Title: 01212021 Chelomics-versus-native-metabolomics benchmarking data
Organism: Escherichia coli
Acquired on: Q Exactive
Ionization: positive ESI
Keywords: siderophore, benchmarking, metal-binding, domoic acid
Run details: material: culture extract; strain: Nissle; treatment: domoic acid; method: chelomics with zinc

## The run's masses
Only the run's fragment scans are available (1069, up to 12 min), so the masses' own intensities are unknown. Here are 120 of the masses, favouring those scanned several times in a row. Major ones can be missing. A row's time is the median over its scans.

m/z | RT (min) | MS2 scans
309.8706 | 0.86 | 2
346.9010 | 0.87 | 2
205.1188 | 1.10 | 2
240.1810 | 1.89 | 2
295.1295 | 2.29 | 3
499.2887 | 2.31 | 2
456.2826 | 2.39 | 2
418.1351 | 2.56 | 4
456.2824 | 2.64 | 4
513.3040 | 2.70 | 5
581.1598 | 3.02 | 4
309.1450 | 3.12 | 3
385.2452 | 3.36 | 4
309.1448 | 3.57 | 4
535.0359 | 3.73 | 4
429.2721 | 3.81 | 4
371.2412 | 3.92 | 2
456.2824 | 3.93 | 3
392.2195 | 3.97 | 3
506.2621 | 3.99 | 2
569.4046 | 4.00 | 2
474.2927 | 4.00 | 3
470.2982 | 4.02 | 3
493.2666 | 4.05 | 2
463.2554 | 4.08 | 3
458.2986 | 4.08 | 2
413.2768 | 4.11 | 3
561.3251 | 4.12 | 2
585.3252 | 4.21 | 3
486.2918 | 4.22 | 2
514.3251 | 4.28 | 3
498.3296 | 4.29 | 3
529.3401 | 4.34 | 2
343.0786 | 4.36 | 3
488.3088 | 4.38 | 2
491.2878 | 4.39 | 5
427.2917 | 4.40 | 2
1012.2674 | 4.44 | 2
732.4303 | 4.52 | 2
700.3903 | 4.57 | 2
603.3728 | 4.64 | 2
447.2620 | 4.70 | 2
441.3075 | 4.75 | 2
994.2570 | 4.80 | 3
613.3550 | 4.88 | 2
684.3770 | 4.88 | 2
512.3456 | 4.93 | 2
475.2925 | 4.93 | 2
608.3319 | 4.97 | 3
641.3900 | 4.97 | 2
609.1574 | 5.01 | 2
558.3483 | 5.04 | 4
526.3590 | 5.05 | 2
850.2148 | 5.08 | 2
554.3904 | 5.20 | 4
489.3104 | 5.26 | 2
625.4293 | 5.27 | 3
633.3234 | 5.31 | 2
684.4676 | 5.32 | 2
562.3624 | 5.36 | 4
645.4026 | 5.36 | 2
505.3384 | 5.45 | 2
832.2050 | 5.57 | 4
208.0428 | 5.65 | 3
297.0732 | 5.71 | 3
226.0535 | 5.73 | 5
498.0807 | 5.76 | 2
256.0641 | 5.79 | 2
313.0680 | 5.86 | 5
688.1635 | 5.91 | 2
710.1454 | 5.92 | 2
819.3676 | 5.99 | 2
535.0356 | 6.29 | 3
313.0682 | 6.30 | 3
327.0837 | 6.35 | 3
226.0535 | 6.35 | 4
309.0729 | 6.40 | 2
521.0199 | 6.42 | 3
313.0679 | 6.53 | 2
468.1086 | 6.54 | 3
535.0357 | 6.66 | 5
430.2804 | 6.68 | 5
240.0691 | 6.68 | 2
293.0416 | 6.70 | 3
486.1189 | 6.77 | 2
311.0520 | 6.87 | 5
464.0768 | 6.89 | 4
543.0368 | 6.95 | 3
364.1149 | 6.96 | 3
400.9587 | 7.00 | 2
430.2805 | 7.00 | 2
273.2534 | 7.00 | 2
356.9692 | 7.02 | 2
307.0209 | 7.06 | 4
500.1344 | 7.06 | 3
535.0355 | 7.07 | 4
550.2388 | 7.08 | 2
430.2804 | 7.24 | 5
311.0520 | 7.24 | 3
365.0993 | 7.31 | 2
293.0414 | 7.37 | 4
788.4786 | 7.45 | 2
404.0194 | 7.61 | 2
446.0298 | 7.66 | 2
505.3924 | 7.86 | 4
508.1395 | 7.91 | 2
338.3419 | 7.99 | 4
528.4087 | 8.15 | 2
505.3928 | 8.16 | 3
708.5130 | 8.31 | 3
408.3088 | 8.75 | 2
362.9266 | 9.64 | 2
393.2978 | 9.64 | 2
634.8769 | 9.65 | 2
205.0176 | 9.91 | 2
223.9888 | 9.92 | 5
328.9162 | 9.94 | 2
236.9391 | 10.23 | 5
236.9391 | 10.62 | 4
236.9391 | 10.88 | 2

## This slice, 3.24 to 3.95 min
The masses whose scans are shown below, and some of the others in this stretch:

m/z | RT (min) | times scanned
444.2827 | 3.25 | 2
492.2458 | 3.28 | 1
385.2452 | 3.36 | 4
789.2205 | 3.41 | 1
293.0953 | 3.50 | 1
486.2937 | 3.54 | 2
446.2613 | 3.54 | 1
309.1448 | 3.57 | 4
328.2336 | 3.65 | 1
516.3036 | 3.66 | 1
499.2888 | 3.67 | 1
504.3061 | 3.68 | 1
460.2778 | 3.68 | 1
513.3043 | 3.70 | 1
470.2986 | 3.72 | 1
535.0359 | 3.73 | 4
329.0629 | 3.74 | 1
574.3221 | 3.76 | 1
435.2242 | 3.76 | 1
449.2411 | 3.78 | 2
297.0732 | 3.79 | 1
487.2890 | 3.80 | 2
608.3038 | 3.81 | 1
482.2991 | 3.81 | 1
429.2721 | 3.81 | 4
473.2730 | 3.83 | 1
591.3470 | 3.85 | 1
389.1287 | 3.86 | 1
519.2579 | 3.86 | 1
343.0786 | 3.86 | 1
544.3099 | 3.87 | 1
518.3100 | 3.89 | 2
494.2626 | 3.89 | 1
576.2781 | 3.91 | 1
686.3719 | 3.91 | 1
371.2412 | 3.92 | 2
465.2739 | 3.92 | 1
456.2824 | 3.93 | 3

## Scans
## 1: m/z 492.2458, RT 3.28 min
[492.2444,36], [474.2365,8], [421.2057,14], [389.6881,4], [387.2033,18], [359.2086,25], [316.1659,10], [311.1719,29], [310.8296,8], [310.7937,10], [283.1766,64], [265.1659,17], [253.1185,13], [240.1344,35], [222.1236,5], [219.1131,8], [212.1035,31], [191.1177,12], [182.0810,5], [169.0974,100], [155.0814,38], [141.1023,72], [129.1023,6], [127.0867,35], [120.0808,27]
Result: C23H34N5O7+; most likely C23H33N5O7 as [M+H]+. No structure assigned. Confidence 0.98. Likely class: Polypeptides.
Candidates for C23H33N5O7 [M+H]+, with the chance of each:
- CC(N)C(=O)N1CCCC1C(=O)NC(C)C(=O)NC(Cc1ccccc1)C(=O)NC(CO)C(=O)O (in silico) 0.10
- none of these 0.90
Fragment ions:
- 120.0808: C8H10N+
- 127.0867: C6H11N2O+
- 129.1023: C6H13N2O+
- 141.1023: C7H13N2O+
- 155.0814: C7H11N2O2+
- 169.0974: C8H13N2O2+
- 182.0810: C9H12NO3+
- 191.1177: C11H15N2O+
- 212.1035: C9H14N3O3+
- 219.1131: C12H15N2O2+
- 222.1236: C11H16N3O2+
- 240.1344: C11H18N3O3+
- 253.1185: C12H17N2O4+
- 311.1719: C14H23N4O4+
- 316.1659: C17H22N3O3+
- 387.2033: C20H27N4O4+
- 474.2365: C23H32N5O6+
- 492.2444: C23H34N5O7+ precursor

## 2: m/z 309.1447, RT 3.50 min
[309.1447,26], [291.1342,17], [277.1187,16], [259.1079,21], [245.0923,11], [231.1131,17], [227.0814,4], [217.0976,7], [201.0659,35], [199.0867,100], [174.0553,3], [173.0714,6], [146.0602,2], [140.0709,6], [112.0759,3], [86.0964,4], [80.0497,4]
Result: C15H21N2O5+; most likely C15H20N2O5 as [M+H]+. No structure assigned. Confidence 0.97.
Fragment ions:
- 80.0497: C5H6N+
- 140.0709: C7H10NO2+
- 173.0714: C10H9N2O+
- 199.0867: C12H11N2O+
- 217.0976: C12H13N2O2+
- 227.0814: C13H11N2O2+
- 231.1131: C13H15N2O2+
- 245.0923: C13H13N2O3+
- 259.1079: C14H15N2O3+
- 277.1187: C14H17N2O4+
- 291.1342: C15H19N2O4+
- 309.1447: C15H21N2O5+ precursor

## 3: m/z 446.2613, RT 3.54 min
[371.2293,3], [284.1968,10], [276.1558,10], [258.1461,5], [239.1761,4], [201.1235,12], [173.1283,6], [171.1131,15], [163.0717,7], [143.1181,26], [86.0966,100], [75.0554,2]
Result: C19H36N5O7+; most likely C19H35N5O7 as [M+H]+. No structure assigned. Confidence 1.00. Likely class: Polypeptides.
Fragment ions:
- 86.0966: C5H12N+
- 143.1181: C7H15N2O+
- 163.0717: C5H11N2O4+
- 171.1131: C8H15N2O2+
- 173.1283: C8H17N2O2+
- 201.1235: C9H17N2O3+
- 258.1461: C11H20N3O4+
- 276.1558: C11H22N3O5+
- 284.1968: C14H26N3O3+

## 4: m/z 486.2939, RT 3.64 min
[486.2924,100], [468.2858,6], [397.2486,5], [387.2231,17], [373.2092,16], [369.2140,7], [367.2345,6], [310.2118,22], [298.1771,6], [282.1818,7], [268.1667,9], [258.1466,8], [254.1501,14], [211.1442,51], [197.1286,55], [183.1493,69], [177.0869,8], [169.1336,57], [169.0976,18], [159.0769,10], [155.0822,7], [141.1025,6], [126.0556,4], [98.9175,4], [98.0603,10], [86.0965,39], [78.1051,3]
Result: C22H40N5O7+; most likely C22H39N5O7 as [M+H]+. No structure assigned. Confidence 0.94. Likely class: Polypeptides.
Fragment ions:
- 86.0965: C5H12N+
- 98.0603: C5H8NO+
- 126.0556: C6H8NO2+
- 141.1025: C7H13N2O+
- 155.0822: C7H11N2O2+
- 159.0769: C6H11N2O3+
- 169.0976: C8H13N2O2+
- 169.1336: C9H17N2O+
- 177.0869: C6H13N2O4+
- 183.1493: C10H19N2O+
- 197.1286: C10H17N2O2+
- 211.1442: C11H19N2O2+
- 254.1501: C12H20N3O3+
- 268.1667: C13H22N3O3+
- 282.1818: C14H24N3O3+
- 298.1771: C14H24N3O4+
- 310.2118: C16H28N3O3+
- 367.2345: C18H31N4O4+
- 369.2140: C17H29N4O5+
- 373.2092: C16H29N4O6+
- 387.2231: C17H31N4O6+
- 486.2924: C22H40N5O7+ precursor

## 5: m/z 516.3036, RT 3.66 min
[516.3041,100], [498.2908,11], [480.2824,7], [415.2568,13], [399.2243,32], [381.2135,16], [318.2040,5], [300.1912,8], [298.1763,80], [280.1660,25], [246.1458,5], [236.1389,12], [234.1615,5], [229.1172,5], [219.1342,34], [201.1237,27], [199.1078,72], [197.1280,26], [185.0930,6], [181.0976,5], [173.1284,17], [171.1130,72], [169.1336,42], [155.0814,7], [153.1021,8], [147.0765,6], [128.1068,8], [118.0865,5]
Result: C23H42N5O8+; most likely C23H41N5O8 as [M+H]+. No structure assigned. Confidence 0.99. Likely class: Polypeptides.
Fragment ions:
- 118.0865: C5H12NO2+
- 128.1068: C7H14NO+
- 147.0765: C5H11N2O3+
- 153.1021: C8H13N2O+
- 155.0814: C7H11N2O2+
- 169.1336: C9H17N2O+
- 171.1130: C8H15N2O2+
- 173.1284: C8H17N2O2+
- 181.0976: C9H13N2O2+
- 185.0930: C8H13N2O3+
- 197.1280: C10H17N2O2+
- 199.1078: C9H15N2O3+
- 201.1237: C9H17N2O3+
- 219.1342: C9H19N2O4+
- 236.1389: C12H18N3O2+
- 246.1458: C10H20N3O4+
- 280.1660: C14H22N3O3+
- 298.1763: C14H24N3O4+
- 300.1912: C14H26N3O4+
- 381.2135: C18H29N4O5+
- 399.2243: C18H31N4O6+
- 415.2568: C19H35N4O6+
- 480.2824: C23H38N5O6+
- 498.2908: C23H40N5O7+
- 516.3041: C23H42N5O8+ precursor

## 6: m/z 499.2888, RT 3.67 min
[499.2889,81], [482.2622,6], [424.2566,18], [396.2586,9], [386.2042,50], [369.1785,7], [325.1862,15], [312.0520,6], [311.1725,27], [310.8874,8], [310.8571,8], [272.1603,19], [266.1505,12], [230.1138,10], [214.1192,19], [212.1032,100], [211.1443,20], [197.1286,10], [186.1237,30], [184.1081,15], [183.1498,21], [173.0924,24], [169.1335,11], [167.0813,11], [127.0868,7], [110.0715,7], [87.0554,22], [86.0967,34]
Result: C22H39N6O7+; most likely C22H38N6O7 as [M+H]+. No structure assigned. Confidence 0.99.
Fragment ions:
- 86.0967: C5H12N+
- 87.0554: C3H7N2O+
- 110.0715: C5H8N3+
- 127.0868: C6H11N2O+
- 167.0813: C8H11N2O2+
- 169.1335: C9H17N2O+
- 173.0924: C7H13N2O3+
- 183.1498: C10H19N2O+
- 184.1081: C8H14N3O2+
- 186.1237: C8H16N3O2+
- 197.1286: C10H17N2O2+
- 211.1443: C11H19N2O2+
- 212.1032: C9H14N3O3+
- 214.1192: C9H16N3O3+
- 230.1138: C9H16N3O4+
- 266.1505: C13H20N3O3+
- 272.1603: C12H22N3O4+
- 311.1725: C14H23N4O4+
- 325.1862: C15H25N4O4+
- 369.1785: C16H25N4O6+
- 386.2042: C16H28N5O6+
- 424.2566: C20H34N5O5+
- 482.2622: C22H36N5O7+
- 499.2889: C22H39N6O7+ precursor

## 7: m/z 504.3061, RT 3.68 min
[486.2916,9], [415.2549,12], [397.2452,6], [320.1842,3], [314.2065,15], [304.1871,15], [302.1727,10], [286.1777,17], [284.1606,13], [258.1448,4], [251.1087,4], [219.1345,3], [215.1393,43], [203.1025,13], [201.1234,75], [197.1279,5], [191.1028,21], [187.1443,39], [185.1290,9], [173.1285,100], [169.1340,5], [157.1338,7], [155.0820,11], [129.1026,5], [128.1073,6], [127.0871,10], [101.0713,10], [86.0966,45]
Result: Ion formula probably C22H42N5O8+. This ion alone may not settle the call. Confidence 0.72.
Fragment ions:
- 86.0966: C5H12N+
- 101.0713: C4H9N2O+
- 127.0871: C6H11N2O+
- 128.1073: C7H14NO+
- 129.1026: C6H13N2O+
- 155.0820: C7H11N2O2+
- 157.1338: C8H17N2O+
- 169.1340: C9H17N2O+
- 173.1285: C8H17N2O2+
- 185.1290: C9H17N2O2+
- 187.1443: C9H19N2O2+
- 191.1028: C7H15N2O4+
- 197.1279: C10H17N2O2+
- 201.1234: C9H17N2O3+
- 203.1025: C8H15N2O4+
- 215.1393: C10H19N2O3+
- 258.1448: C11H20N3O4+
- 284.1606: C13H22N3O4+
- 304.1871: C13H26N3O5+
- 314.2065: C15H28N3O4+
- 397.2452: C19H33N4O5+
- 415.2549: C19H35N4O6+
- 486.2916: C22H40N5O7+

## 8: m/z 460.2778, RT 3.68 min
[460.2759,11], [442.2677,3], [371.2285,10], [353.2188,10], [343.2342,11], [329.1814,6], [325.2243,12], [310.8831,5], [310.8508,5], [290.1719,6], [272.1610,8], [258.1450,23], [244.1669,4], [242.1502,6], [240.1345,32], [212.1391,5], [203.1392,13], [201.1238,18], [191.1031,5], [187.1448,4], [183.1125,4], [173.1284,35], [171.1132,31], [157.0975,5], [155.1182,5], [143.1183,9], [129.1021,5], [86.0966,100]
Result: C20H38N5O7+; most likely C20H37N5O7 as [M+H]+. No structure assigned. Confidence 0.99.
Fragment ions:
- 86.0966: C5H12N+
- 129.1021: C6H13N2O+
- 143.1183: C7H15N2O+
- 155.1182: C8H15N2O+
- 157.0975: C7H13N2O2+
- 171.1132: C8H15N2O2+
- 173.1284: C8H17N2O2+
- 183.1125: C9H15N2O2+
- 191.1031: C7H15N2O4+
- 201.1238: C9H17N2O3+
- 203.1392: C9H19N2O3+
- 212.1391: C10H18N3O2+
- 240.1345: C11H18N3O3+
- 242.1502: C11H20N3O3+
- 258.1450: C11H20N3O4+
- 272.1610: C12H22N3O4+
- 290.1719: C12H24N3O5+
- 329.1814: C14H25N4O5+
- 343.2342: C16H31N4O4+
- 353.2188: C17H29N4O4+
- 371.2285: C17H31N4O5+
- 460.2759: C20H38N5O7+ precursor

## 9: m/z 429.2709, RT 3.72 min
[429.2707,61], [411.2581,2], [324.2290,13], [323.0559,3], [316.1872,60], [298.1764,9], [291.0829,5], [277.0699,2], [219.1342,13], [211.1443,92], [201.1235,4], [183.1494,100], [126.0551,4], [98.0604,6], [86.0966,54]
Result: C20H37N4O6+; most likely C20H36N4O6 as [M+H]+. No structure assigned. Confidence 1.00. Likely class: Polypeptides.
Fragment ions:
- 86.0966: C5H12N+
- 98.0604: C5H8NO+
- 126.0551: C6H8NO2+
- 183.1494: C10H19N2O+
- 201.1235: C9H17N2O3+
- 211.1443: C11H19N2O2+
- 219.1342: C9H19N2O4+
- 298.1764: C14H24N3O4+
- 316.1872: C14H26N3O5+
- 324.2290: C17H30N3O3+
- 429.2707: C20H37N4O6+ precursor

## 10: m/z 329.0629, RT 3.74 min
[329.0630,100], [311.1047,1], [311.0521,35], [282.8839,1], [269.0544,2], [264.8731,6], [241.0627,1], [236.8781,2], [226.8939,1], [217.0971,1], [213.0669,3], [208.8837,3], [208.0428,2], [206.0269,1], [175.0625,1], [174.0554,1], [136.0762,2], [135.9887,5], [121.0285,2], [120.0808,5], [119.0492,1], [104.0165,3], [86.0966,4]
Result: Losses from the precursor: H2O to 311.0521. Low-mass fragments fit 120.0808 C8H10N+, 86.0966 C5H12N+. Candidate ion formulas, none certain: C13H17N2O4S2+ 0.45.

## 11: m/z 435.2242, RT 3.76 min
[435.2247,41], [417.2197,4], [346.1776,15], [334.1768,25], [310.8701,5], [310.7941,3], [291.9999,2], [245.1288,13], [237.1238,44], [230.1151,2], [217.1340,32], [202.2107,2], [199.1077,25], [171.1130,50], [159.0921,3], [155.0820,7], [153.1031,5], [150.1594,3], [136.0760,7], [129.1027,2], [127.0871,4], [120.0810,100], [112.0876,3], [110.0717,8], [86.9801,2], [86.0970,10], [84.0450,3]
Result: C21H31N4O6+; most likely C21H30N4O6 as [M+H]+. No structure assigned. Confidence 1.00. Likely class: Polypeptides.
Candidates for C21H30N4O6 [M+H]+, with the chance of each:
- CC(NC(=O)C(Cc1ccccc1)NC(=O)C1CCCN1C(=O)C(N)C(C)O)C(=O)O (in silico) 0.14
- none of these 0.86
Fragment ions:
- 86.0970: C5H12N+
- 110.0717: C5H8N3+
- 120.0810: C8H10N+
- 127.0871: C6H11N2O+
- 136.0760: C8H10NO+
- 153.1031: C8H13N2O+
- 155.0820: C7H11N2O2+
- 171.1130: C8H15N2O2+
- 199.1077: C9H15N2O3+
- 217.1340: C13H17N2O+
- 237.1238: C12H17N2O3+
- 245.1288: C14H17N2O2+
- 334.1768: C17H24N3O4+
- 346.1776: C18H24N3O4+
- 435.2247: C21H31N4O6+ precursor

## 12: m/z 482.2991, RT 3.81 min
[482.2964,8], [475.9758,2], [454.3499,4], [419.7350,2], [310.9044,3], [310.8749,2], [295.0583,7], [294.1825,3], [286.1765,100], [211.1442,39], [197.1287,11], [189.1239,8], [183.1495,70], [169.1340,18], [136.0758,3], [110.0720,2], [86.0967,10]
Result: C23H40N5O6+; most likely C23H39N5O6 as [M+H]+. No structure assigned. Confidence 1.00. Likely class: Polypeptides.
Candidates for C23H39N5O6 [M+H]+, with the chance of each:
- CC(C)CC(NC(=O)C1CCCN1C(=O)C(NC(=O)C1CCCN1)C(C)C)C(=O)NCC(=O)O (in silico) 0.12
- CCC(C)C(NC(=O)C1CCCN1C(=O)C(NC(=O)C1CCCN1)C(C)C)C(=O)NCC(=O)O (in silico) 0.07
- none of these 0.81
Fragment ions:
- 86.0967: C5H12N+
- 169.1340: C9H17N2O+
- 183.1495: C10H19N2O+
- 189.1239: C8H17N2O3+
- 197.1287: C10H17N2O2+
- 211.1442: C11H19N2O2+
- 286.1765: C13H24N3O4+
- 482.2964: C23H40N5O6+ precursor

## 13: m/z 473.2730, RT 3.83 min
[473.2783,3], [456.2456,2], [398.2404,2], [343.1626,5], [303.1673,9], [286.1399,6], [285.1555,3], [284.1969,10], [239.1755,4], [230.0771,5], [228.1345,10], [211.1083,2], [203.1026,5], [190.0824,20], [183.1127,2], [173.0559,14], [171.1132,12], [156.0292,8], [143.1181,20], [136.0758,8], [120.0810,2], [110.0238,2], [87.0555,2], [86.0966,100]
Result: C20H37N6O7+; most likely C20H36N6O7 as [M+H]+. No structure assigned. Confidence 0.96.
Fragment ions:
- 86.0966: C5H12N+
- 136.0758: C8H10NO+
- 143.1181: C7H15N2O+
- 156.0292: C6H6NO4+
- 171.1132: C8H15N2O2+
- 173.0559: C6H9N2O4+
- 190.0824: C6H12N3O4+
- 203.1026: C8H15N2O4+
- 228.1345: C10H18N3O3+
- 230.0771: C8H12N3O5+
- 284.1969: C14H26N3O3+
- 286.1399: C12H20N3O5+
- 303.1673: C12H23N4O5+
- 343.1626: C14H23N4O6+

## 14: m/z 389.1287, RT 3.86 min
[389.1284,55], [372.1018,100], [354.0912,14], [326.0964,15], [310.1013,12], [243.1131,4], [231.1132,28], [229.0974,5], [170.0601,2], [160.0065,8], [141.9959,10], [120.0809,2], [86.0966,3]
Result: Ion formula C18H21N4O4S+; adduct and structure open. Confidence 0.95.
Fragment ions:
- 141.9959: C5H4NO2S+
- 160.0065: C5H6NO3S+
- 231.1132: C13H15N2O2+
- 310.1013: C17H16N3OS+
- 326.0964: C17H16N3O2S+
- 354.0912: C18H16N3O3S+
- 372.1018: C18H18N3O4S+
- 389.1284: C18H21N4O4S+ precursor

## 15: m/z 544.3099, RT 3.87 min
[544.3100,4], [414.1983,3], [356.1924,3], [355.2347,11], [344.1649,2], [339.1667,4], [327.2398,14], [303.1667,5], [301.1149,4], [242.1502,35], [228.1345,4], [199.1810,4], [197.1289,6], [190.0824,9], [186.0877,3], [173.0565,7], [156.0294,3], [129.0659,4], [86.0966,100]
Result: C23H42N7O8+; most likely C23H41N7O8 as [M+H]+. No structure assigned. A better scan would help confirm this. Confidence 0.91.
Fragment ions:
- 86.0966: C5H12N+
- 190.0824: C6H12N3O4+
- 197.1289: C10H17N2O2+
- 199.1810: C11H23N2O+
- 242.1502: C11H20N3O3+
- 301.1149: C11H17N4O6+
- 303.1667: C12H23N4O5+
- 327.2398: C16H31N4O3+
- 544.3100: C23H42N7O8+ precursor

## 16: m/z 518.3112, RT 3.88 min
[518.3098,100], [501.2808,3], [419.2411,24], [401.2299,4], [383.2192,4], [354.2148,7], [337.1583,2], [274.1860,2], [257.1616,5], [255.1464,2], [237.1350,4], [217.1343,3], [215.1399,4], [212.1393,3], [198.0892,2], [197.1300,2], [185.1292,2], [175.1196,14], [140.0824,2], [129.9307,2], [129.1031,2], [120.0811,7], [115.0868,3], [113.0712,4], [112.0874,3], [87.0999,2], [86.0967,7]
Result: C25H40N7O5+; most likely C25H39N7O5 as [M+H]+. No structure assigned. Confidence 0.99. Likely class: Polypeptides.
Candidates for C25H39N7O5 [M+H]+, with the chance of each:
- CC(C)C(NC(=O)C(CCCNC(=N)N)NC(=O)C1CCCN1C(=O)C(N)Cc1ccccc1)C(=O)O (in silico) 0.14
- none of these 0.86
Fragment ions:
- 86.0967: C5H12N+
- 112.0874: C5H10N3+
- 113.0712: C5H9N2O+
- 115.0868: C5H11N2O+
- 120.0811: C8H10N+
- 129.1031: C6H13N2O+
- 140.0824: C6H10N3O+
- 175.1196: C6H15N4O2+
- 185.1292: C9H17N2O2+
- 212.1393: C10H18N3O2+
- 215.1399: C10H19N2O3+
- 217.1343: C13H17N2O+
- 237.1350: C11H17N4O2+
- 255.1464: C11H19N4O3+
- 257.1616: C11H21N4O3+
- 354.2148: C16H28N5O4+
- 383.2192: C20H27N6O2+
- 401.2299: C20H29N6O3+
- 419.2411: C20H31N6O4+
- 501.2808: C25H37N6O5+
- 518.3098: C25H40N7O5+ precursor

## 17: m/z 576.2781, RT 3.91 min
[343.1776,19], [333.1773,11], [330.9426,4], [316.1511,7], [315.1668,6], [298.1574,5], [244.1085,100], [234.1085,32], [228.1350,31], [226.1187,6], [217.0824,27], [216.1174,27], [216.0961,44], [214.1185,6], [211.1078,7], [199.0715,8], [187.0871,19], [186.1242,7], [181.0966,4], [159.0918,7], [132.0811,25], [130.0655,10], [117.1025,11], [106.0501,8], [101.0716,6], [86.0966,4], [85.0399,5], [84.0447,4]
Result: Ion formula probably C26H38N7O8+. Confidence 0.63. Likely class: Polypeptides.
Fragment ions:
- 84.0447: C4H6NO+
- 85.0399: C3H5N2O+
- 86.0966: C5H12N+
- 101.0716: C4H9N2O+
- 106.0501: C3H8NO3+
- 117.1025: C5H13N2O+
- 130.0655: C9H8N+
- 132.0811: C9H10N+
- 159.0918: C10H11N2+
- 181.0966: C9H13N2O2+
- 186.1242: C8H16N3O2+
- 187.0871: C11H11N2O+
- 199.0715: C8H11N2O4+
- 211.1078: C10H15N2O3+
- 214.1185: C9H16N3O3+
- 216.0961: C6H12N6O3+•
- 226.1187: C10H16N3O3+
- 228.1350: C10H18N3O3+
- 234.1085: C8H16N3O5+
- 244.1085: C13H14N3O2+
- 315.1668: C13H23N4O5+
- 333.1773: C13H25N4O6+
- 343.1776: C18H23N4O3+

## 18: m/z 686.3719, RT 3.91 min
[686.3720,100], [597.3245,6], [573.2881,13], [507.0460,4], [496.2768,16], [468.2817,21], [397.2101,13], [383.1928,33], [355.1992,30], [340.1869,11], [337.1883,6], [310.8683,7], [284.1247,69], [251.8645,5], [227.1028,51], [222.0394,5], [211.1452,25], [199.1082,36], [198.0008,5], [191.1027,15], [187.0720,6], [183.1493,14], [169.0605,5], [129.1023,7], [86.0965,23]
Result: C30H52N7O11+; most likely C30H51N7O11 as [M+H]+. No structure assigned. Confidence 0.93. Likely class: Polypeptides.
Fragment ions:
- 86.0965: C5H12N+
- 129.1023: C6H13N2O+
- 169.0605: C7H9N2O3+
- 183.1493: C10H19N2O+
- 191.1027: C7H15N2O4+
- 199.1082: C9H15N2O3+
- 211.1452: C11H19N2O2+
- 222.0394: C10H8NO5+
- 227.1028: C10H15N2O4+
- 337.1883: C16H25N4O4+
- 355.1992: C16H27N4O5+
- 573.2881: C24H41N6O10+
- 597.3245: C27H45N6O9+
- 686.3720: C30H52N7O11+ precursor

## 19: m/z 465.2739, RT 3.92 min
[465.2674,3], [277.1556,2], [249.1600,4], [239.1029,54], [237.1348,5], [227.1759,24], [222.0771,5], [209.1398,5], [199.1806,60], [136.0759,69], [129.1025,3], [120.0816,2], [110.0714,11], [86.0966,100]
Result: Ion formula C23H37N4O6+; adduct and structure open. Confidence 1.00. Likely class: Polypeptides.
Fragment ions:
- 86.0966: C5H12N+
- 110.0714: C5H8N3+
- 136.0759: C8H10NO+
- 199.1806: C11H23N2O+
- 209.1398: C10H17N4O+
- 222.0771: C11H12NO4+
- 227.1759: C12H23N2O2+
- 239.1029: C11H15N2O4+
- 465.2674: C23H37N4O6+ precursor

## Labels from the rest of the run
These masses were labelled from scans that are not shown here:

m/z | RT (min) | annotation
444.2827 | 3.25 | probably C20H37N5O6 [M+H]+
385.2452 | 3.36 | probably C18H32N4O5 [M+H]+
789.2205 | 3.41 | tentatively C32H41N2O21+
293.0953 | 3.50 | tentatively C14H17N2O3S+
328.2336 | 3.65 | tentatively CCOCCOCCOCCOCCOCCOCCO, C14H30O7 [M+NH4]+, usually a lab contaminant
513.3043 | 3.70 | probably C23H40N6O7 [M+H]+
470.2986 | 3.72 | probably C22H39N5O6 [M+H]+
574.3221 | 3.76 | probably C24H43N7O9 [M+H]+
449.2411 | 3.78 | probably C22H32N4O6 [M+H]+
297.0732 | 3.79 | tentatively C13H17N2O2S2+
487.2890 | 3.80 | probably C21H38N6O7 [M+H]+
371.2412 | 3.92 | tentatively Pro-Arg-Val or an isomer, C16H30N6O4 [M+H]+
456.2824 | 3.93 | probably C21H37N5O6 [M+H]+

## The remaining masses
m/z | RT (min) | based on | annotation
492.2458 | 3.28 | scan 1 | probably C23H33N5O7 [M+H]+
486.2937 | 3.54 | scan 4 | probably C22H39N5O7 [M+H]+
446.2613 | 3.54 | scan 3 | probably C19H35N5O7 [M+H]+
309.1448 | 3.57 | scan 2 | probably C15H20N2O5 [M+H]+
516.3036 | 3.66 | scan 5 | probably C23H41N5O8 [M+H]+
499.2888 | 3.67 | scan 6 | probably C22H38N6O7 [M+H]+
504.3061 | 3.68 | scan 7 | tentatively C22H42N5O8+
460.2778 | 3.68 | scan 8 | probably C20H37N5O7 [M+H]+
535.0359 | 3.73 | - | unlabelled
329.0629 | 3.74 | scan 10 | unlabelled
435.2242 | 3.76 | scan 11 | probably C21H30N4O6 [M+H]+
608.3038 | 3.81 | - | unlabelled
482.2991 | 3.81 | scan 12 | probably C23H39N5O6 [M+H]+
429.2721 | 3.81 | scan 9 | probably C20H36N4O6 [M+H]+
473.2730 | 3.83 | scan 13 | probably C20H36N6O7 [M+H]+
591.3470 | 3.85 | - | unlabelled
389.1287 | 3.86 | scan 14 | C18H21N4O4S+
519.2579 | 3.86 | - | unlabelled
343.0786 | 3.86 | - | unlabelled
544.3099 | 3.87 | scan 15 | probably C23H41N7O8 [M+H]+
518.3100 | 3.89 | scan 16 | probably C25H39N7O5 [M+H]+
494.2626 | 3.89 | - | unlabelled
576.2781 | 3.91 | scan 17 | tentatively C26H38N7O8+
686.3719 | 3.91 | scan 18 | probably C30H51N7O11 [M+H]+
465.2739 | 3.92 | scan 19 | C23H37N4O6+